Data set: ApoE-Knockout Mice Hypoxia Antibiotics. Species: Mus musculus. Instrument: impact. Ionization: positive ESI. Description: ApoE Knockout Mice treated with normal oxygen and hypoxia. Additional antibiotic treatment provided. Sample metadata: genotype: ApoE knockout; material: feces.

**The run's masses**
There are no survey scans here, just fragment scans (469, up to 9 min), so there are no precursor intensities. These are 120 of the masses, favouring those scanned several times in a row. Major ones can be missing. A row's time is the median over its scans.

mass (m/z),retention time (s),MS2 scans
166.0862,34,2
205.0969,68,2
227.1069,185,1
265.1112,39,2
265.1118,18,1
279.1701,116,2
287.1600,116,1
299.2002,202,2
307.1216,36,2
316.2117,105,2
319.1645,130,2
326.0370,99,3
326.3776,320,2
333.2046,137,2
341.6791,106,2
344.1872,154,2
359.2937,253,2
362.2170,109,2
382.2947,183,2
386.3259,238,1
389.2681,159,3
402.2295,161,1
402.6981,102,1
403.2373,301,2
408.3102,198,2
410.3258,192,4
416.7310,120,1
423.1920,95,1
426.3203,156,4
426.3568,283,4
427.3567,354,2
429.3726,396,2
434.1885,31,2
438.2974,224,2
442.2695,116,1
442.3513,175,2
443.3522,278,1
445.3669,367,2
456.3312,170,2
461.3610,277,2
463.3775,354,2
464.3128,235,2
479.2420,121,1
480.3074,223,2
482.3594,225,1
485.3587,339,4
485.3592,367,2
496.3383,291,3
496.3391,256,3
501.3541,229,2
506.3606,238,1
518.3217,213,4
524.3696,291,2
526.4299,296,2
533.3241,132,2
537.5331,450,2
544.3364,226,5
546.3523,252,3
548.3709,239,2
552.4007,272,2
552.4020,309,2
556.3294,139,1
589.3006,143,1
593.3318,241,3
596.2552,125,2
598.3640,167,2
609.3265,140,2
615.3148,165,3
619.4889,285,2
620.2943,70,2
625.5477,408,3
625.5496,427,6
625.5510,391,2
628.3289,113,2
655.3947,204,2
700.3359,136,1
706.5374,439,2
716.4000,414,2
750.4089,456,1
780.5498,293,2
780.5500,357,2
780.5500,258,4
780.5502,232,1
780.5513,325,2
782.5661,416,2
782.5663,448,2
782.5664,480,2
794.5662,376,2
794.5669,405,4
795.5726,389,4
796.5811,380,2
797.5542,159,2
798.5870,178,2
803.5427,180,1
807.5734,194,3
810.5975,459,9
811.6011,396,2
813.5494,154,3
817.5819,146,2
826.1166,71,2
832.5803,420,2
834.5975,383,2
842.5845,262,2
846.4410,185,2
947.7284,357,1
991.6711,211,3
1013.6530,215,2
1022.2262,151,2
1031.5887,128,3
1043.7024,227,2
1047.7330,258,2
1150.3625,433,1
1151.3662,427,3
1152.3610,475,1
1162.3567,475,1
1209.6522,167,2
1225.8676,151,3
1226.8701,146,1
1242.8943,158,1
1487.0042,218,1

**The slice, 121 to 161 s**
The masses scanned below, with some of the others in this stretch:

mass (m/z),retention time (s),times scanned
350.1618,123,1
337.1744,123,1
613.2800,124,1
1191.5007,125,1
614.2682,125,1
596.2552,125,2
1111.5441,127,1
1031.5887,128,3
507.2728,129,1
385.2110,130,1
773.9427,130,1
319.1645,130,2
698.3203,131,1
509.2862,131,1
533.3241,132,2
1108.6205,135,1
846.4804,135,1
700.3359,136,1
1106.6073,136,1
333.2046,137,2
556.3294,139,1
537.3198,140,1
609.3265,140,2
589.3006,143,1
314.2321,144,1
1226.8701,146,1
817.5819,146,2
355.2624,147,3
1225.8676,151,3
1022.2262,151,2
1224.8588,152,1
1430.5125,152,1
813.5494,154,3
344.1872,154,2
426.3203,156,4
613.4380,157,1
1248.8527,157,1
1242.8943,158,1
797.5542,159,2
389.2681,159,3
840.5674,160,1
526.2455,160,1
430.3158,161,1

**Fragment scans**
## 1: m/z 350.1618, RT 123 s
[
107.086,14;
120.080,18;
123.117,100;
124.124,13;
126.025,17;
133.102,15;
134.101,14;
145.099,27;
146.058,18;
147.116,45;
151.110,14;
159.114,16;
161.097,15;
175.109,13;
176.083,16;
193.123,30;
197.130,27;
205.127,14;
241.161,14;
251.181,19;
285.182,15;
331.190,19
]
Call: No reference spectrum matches. Formula: undetermined. Low-mass fragments fit 147.116 C11H15+, 123.117 C9H15+, 120.080 C8H10N+, 107.086 C8H11+.

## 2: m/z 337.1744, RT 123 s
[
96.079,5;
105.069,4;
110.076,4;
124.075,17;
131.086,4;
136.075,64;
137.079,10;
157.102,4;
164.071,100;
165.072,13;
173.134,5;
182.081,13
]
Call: Fragments: 182.081 C9H12NO3+, 164.071 C9H10NO2+, 136.075 C8H10NO+, 124.075 C7H10NO+. Best ion formula, uncertain: C17H25N2O5+. Estimated probability 0.54.

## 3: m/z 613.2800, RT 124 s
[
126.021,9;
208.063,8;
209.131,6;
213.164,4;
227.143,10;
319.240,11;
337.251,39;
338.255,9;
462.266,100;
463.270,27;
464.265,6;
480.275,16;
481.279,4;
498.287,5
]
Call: [M+NH4]+ of C26H45NO10S2; a weak lead is 3-Sulfocholyltaurine, CC(CCC(=O)NCCS(=O)(=O)O)C1CCC2C3C(O)CC4CC(OS(=O)(=O)O)CCC4(C)C3CC(O)C12C or something close to it. Estimated probability 0.52.
Possible structures for C26H45NO10S2 [M+NH4]+ (probability): 3-Sulfocholyltaurine, CC(CCC(=O)NCCS(=O)(=O)O)C1CCC2C3C(O)CC4CC(OS(=O)(=O)O)CCC4(C)C3CC(O)C12C, p=28%; CC(CCC(=O)NCCS(=O)(=O)O)C1CCC2C3C(OS(=O)(=O)O)CC4CC(O)CCC4(C)C3CC(O)C12C, p=14%; CC(CCC(=O)NCCS(=O)(=O)O)C1CCC2C3C(O)CC4CC(O)CCC4(C)C3CC(OS(=O)(=O)O)C12C (in silico), p=3%; not listed, p=55%

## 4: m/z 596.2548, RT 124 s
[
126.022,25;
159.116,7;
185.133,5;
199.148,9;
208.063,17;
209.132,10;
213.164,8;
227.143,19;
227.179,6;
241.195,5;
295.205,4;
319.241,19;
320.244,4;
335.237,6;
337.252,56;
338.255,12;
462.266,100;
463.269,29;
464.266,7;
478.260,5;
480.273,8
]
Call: Appears at about the same time as scan 3, and the two masses fit one molecule, C26H45NO10S2, as [M+NH4]+ there and [M+H]+ here. Fragment formulas: 337.252 C24H33O+, 319.241 C24H31+, 227.143 C16H19O+, 209.132 C16H17+, 208.063 C7H14NO4S+, 126.022 C2H8NO3S+. [M+H]+ of C26H45NO10S2; a weak lead is 3-Sulfocholyltaurine, CC(CCC(=O)NCCS(=O)(=O)O)C1CCC2C3C(O)CC4CC(OS(=O)(=O)O)CCC4(C)C3CC(O)C12C or something close to it. Estimated probability 0.53.
Possible structures for C26H45NO10S2 [M+H]+ (probability): 3-Sulfocholyltaurine, CC(CCC(=O)NCCS(=O)(=O)O)C1CCC2C3C(O)CC4CC(OS(=O)(=O)O)CCC4(C)C3CC(O)C12C, p=40%; CC(CCC(=O)NCCS(=O)(=O)O)C1CCC2C3C(OS(=O)(=O)O)CC4CC(O)CCC4(C)C3CC(O)C12C, p=13%; CC(CCC(=O)NCCS(=O)(=O)O)C1CCC2C3C(OS(=O)(=O)O)C(O)C4CC(O)CCC4(C)C3CCC12C, p=6%; not listed, p=41%

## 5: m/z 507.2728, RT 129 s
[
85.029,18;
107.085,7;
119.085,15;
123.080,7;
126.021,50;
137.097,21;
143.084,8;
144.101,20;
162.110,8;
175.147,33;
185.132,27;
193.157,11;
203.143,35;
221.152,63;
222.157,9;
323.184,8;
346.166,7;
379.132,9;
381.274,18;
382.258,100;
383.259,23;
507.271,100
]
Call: Assigned ions: 382.258 C21H36NO5+, 221.152 C14H21O2+, 203.143 C14H19O+. Best ion formula, uncertain: C23H43N2O8S+. Estimated probability 0.51.

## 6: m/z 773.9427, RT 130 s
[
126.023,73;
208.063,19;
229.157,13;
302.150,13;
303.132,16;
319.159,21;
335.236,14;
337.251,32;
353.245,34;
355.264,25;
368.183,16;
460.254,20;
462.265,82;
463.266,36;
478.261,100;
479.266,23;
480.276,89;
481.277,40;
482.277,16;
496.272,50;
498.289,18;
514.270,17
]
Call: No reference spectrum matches. Formula: undetermined.

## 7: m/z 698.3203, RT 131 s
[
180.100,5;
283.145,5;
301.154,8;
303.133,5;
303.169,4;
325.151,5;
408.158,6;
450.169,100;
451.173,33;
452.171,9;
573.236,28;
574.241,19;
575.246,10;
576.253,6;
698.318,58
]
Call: Assigned product ions: 576.253 C32H38N3O5S+, 574.241 C33H36NO8+, 573.236 C28H37N4O7S+, 450.169 C21H28N3O6S+, 408.158 C19H26N3O5S+, 325.151 C14H21N4O5+. Ion C35H48N5O8S+, likely [M+H]+ of C35H47N5O8S; structure open. Estimated probability 0.73.
Possible structures for C35H47N5O8S [M+H]+ (probability): C=CC1=C(C)C(Cc2[nH]c(Cc3[nH]c(CC4NC(=O)C(CC)=C4C)c(C)c3CCC(=O)O)c(CCC(=O)NCCS(=O)(=O)O)c2C)NC1=O (in silico), p=15%; not listed, p=85%

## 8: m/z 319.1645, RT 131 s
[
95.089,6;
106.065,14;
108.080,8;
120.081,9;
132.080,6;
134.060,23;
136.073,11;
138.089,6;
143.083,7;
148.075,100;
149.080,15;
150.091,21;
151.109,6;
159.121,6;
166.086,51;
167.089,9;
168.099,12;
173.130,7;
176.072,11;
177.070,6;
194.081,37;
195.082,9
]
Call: Fragment formulas: 194.081 C10H12NO3+, 166.086 C9H12NO2+, 148.075 C9H10NO+, 134.060 C8H8NO+. Ion C17H23N2O4+, likely [M+H]+ of C17H22N2O4; structure open. Estimated probability 0.84.

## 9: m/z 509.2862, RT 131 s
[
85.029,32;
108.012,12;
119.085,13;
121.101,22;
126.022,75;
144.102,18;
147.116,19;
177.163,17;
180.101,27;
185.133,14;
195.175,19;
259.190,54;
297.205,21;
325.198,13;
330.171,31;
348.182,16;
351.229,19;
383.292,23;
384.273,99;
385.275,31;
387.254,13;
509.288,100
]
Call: Assigned ions: 384.273 C21H38NO5+, 259.190 C14H27O4+, 126.022 C2H8NO3S+, 85.029 C4H5O2+. Ion C23H45N2O8S+, likely [M+H]+ of C23H44N2O8S; structure open. Estimated probability 0.89.
Possible structures for C23H44N2O8S [M+H]+ (probability): C[N+](C)(C)CC(CC(=O)[O-])OC(=O)CCCCCCCCCCCCC(=O)NCCS(=O)(=O)O (in silico), p=22%; not listed, p=78%

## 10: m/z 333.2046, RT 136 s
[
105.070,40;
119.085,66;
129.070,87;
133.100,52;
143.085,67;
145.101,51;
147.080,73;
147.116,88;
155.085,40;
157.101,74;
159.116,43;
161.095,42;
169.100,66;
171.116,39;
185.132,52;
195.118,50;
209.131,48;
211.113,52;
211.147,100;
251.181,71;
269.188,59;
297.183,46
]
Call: Assigned product ions: 211.147 C16H19+, 157.101 C12H13+, 147.116 C11H15+, 147.080 C10H11O+, 143.085 C11H11+, 129.070 C10H9+. Ion C20H29O4+, likely [M+H]+ of C20H28O4; structure open. Estimated probability 0.82.
Possible structures for C20H28O4 [M+H]+ (probability): CC(C)(O)c1ccc2c(c1)C(O)CC1C(C)(C(=O)O)CCCC21C, p=8%; gibberellin A14 aldehyde, C=C1CC23CC1CCC2C1(C)CCC(O)C(C)(C(=O)O)C1C3C=O, p=4%; C=C1CCC2C(C)(CO)C(O)CCC2(C)C1C=CC1=CCOC1=O, p=4%; not listed, p=84%

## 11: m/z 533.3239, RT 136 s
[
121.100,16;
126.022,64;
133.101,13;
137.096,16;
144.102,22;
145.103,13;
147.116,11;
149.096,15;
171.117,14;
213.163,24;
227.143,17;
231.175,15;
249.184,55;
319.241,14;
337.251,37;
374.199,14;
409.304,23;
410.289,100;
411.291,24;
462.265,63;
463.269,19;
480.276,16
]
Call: Assigned product ions: 462.265 C26H40NO4S+, 410.289 C23H40NO5+, 249.184 C16H25O2+, 126.022 C2H8NO3S+. Likely Taurocholic acid, CC(CCC(=O)NCCS(=O)(=O)O)C1CCC2C3C(O)CC4CC(O)CCC4(C)C3CC(O)C12C or a close isomer (C26H45NO7S, [M+NH4]+). Estimated probability 0.83. Class: Steroids and steroid derivatives.
Possible structures for C26H45NO7S [M+NH4]+ (probability): Taurocholic acid, CC(CCC(=O)NCCS(=O)(=O)O)C1CCC2C3C(O)CC4CC(O)CCC4(C)C3CC(O)C12C, p=18%; CC(CCC(=O)NCCS(=O)(=O)O)C1CCC2C3(O)CCC4CC(O)CCC4(C)C3CC(O)C12C, p=17%; CC1CC(O)CC2CC(O)C3C(CC(O)C4(C)C(C(C)CCC(=O)NCCS(=O)(=O)O)CCC34)C12, p=5%; CC(CCC(=O)NCCS(=O)(=O)O)C1CCC2(O)C3C(O)CC4CC(O)CCC4(C)C3CCC12C, p=5%; not listed, p=55%

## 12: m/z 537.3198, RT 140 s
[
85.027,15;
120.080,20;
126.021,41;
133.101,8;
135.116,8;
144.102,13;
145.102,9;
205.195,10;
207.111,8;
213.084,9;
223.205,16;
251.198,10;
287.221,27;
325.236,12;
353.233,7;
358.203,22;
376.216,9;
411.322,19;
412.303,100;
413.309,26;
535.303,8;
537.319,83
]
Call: Assigned product ions: 411.322 C23H43N2O4+, 358.203 C18H32NO4S+, 287.221 C16H31O4+, 223.205 C15H27O+, 120.080 C8H10N+, 85.027 C4H5O2+. Ion C25H49N2O8S+, likely [M+H]+ of C25H48N2O8S; structure open. Estimated probability 0.90. Class: Fatty Acyls.
Possible structures for C25H48N2O8S [M+H]+ (probability): C[N+](C)(C)CC(CC(=O)[O-])OC(=O)CCCCCCCCCCCCCCC(=O)NCCS(=O)(=O)O (in silico), p=22%; not listed, p=78%

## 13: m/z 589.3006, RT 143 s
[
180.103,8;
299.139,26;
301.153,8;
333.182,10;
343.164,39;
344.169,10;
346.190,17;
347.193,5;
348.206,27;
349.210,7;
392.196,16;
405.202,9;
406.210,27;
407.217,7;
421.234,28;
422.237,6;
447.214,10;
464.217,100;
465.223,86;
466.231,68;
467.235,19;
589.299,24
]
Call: Peaks explained: 464.217 C26H30N3O5+, 343.164 C19H23N2O4+. Ion C33H41N4O6+, likely [M+H]+ of C33H40N4O6; structure open. Estimated probability 0.86.
Possible structures for C33H40N4O6 [M+H]+ (probability): CC=C1C(=CC2=NC(=Cc3[nH]c(CC4NC(=O)C(CC)=C4C)c(C)c3CCC(=O)O)C(CCC(=O)O)=C2C)NC(=O)C1C (in silico), p=13%; not listed, p=87%

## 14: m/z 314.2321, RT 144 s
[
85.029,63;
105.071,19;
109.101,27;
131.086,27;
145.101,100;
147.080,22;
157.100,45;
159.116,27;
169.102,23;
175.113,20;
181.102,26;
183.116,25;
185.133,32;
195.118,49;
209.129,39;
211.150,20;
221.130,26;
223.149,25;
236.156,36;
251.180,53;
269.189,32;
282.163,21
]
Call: The ion is C17H32NO4+. This scan alone may not settle the call. Some main peaks are unassigned, so the spectrum may be mixed.

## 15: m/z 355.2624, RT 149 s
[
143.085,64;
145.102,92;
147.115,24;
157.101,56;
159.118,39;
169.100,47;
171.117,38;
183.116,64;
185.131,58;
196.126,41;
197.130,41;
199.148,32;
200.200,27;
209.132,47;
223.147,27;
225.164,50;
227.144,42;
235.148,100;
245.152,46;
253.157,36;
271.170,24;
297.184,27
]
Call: Assigned ions: 225.164 C17H21+, 209.132 C16H17+, 183.116 C14H15+, 157.101 C12H13+, 145.102 C11H13+, 143.085 C11H11+. The ion is C24H35O2+. Estimated probability 0.92.
Possible structures for C24H38O4 [M+H-2H2O]+ (probability): Apocholic acid, CC(CCC(=O)O)C1CCC2=C3CCC4CC(O)CCC4(C)C3CC(O)C21C, p=9%; 3a,7k-chenodeoxy-cholic-acid, CC(CCC(=O)O)C1CCC2C3C(=O)CC4CC(O)CCC4(C)C3CCC12C, p=6%; not listed, p=85%

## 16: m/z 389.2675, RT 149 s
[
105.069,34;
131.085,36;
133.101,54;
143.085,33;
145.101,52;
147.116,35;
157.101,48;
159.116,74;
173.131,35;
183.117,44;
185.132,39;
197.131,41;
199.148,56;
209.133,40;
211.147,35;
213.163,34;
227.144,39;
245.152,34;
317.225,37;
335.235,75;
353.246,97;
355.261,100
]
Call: Assigned ions: 353.246 C24H33O2+, 335.235 C24H31O+, 159.116 C12H15+. The ion is C24H37O4+. Estimated probability 1.00.

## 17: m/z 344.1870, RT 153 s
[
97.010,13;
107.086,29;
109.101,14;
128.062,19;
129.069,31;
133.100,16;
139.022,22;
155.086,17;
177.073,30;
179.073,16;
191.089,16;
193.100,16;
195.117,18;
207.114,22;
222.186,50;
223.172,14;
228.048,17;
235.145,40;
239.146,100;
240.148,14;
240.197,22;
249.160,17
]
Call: Best ion formula, uncertain: C17H30NO4S+. This scan alone may not settle the call. Estimated probability 0.66.

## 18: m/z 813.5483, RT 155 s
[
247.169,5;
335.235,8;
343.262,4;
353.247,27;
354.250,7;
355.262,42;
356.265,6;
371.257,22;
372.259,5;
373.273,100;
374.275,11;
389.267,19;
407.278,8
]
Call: Best ion formula, uncertain: C48H77O10+. This scan alone may not settle the call. Estimated probability 0.88.
Possible structures for C24H38O5 [2M+H]+ (probability): CC(CCC(=O)O)C1CCC2C3C(O)C(=O)C4CC(O)CCC4(C)C3CCC12C, p=11%; not listed, p=89%

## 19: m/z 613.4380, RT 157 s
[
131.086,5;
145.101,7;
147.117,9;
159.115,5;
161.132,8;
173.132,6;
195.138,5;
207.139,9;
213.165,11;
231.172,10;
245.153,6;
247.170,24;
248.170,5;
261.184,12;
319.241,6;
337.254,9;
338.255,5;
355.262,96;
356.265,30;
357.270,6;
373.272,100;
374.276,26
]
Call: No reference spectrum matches. Formula: undetermined. Low-mass fragments fit 173.132 C13H17+, 161.132 C12H17+, 147.117 C11H15+, 145.101 C11H13+.

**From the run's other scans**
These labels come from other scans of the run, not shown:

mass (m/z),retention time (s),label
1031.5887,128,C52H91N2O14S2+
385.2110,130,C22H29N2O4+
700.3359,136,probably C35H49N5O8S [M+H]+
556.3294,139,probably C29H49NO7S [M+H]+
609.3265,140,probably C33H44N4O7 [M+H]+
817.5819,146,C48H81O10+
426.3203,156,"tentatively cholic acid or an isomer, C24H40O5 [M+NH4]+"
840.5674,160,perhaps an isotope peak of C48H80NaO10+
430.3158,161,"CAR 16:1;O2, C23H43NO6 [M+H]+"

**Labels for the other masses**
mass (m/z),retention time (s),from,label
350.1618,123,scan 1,unknown
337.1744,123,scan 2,tentatively C17H25N2O5+
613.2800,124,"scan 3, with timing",probably [M+NH4]+ of the molecule that gives 596.2552 (tentatively 3-Sulfocholyltaurine or an isomer)
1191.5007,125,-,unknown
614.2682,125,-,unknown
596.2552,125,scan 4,"tentatively 3-Sulfocholyltaurine or an isomer, C26H45NO10S2 [M+H]+"
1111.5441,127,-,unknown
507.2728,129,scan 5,tentatively C23H43N2O8S+
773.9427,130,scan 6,unknown
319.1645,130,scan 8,probably C17H22N2O4 [M+H]+
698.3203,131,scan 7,probably C35H47N5O8S [M+H]+
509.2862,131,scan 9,probably C23H44N2O8S [M+H]+
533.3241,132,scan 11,"likely Taurocholic acid or an isomer, C26H45NO7S [M+NH4]+"
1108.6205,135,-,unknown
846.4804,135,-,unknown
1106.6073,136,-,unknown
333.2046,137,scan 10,probably C20H28O4 [M+H]+
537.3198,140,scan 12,probably C25H48N2O8S [M+H]+
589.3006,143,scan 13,probably C33H40N4O6 [M+H]+
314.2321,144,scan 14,probably C17H32NO4+ (the spectrum may be mixed)
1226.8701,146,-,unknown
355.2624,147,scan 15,C24H35O2+
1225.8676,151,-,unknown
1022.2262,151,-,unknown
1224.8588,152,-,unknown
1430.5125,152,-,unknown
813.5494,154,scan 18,tentatively C48H77O10+
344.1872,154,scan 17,tentatively C17H30NO4S+
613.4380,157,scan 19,unknown
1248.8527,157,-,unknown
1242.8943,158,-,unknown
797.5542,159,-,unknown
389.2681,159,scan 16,C24H37O4+
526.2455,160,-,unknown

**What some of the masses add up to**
- At 125 s, 2 masses probably come from one molecule, tentatively 3-Sulfocholyltaurine or an isomer (C26H45NO10S2): 596.2552 [M+H]+ and 613.2800 [M+NH4]+.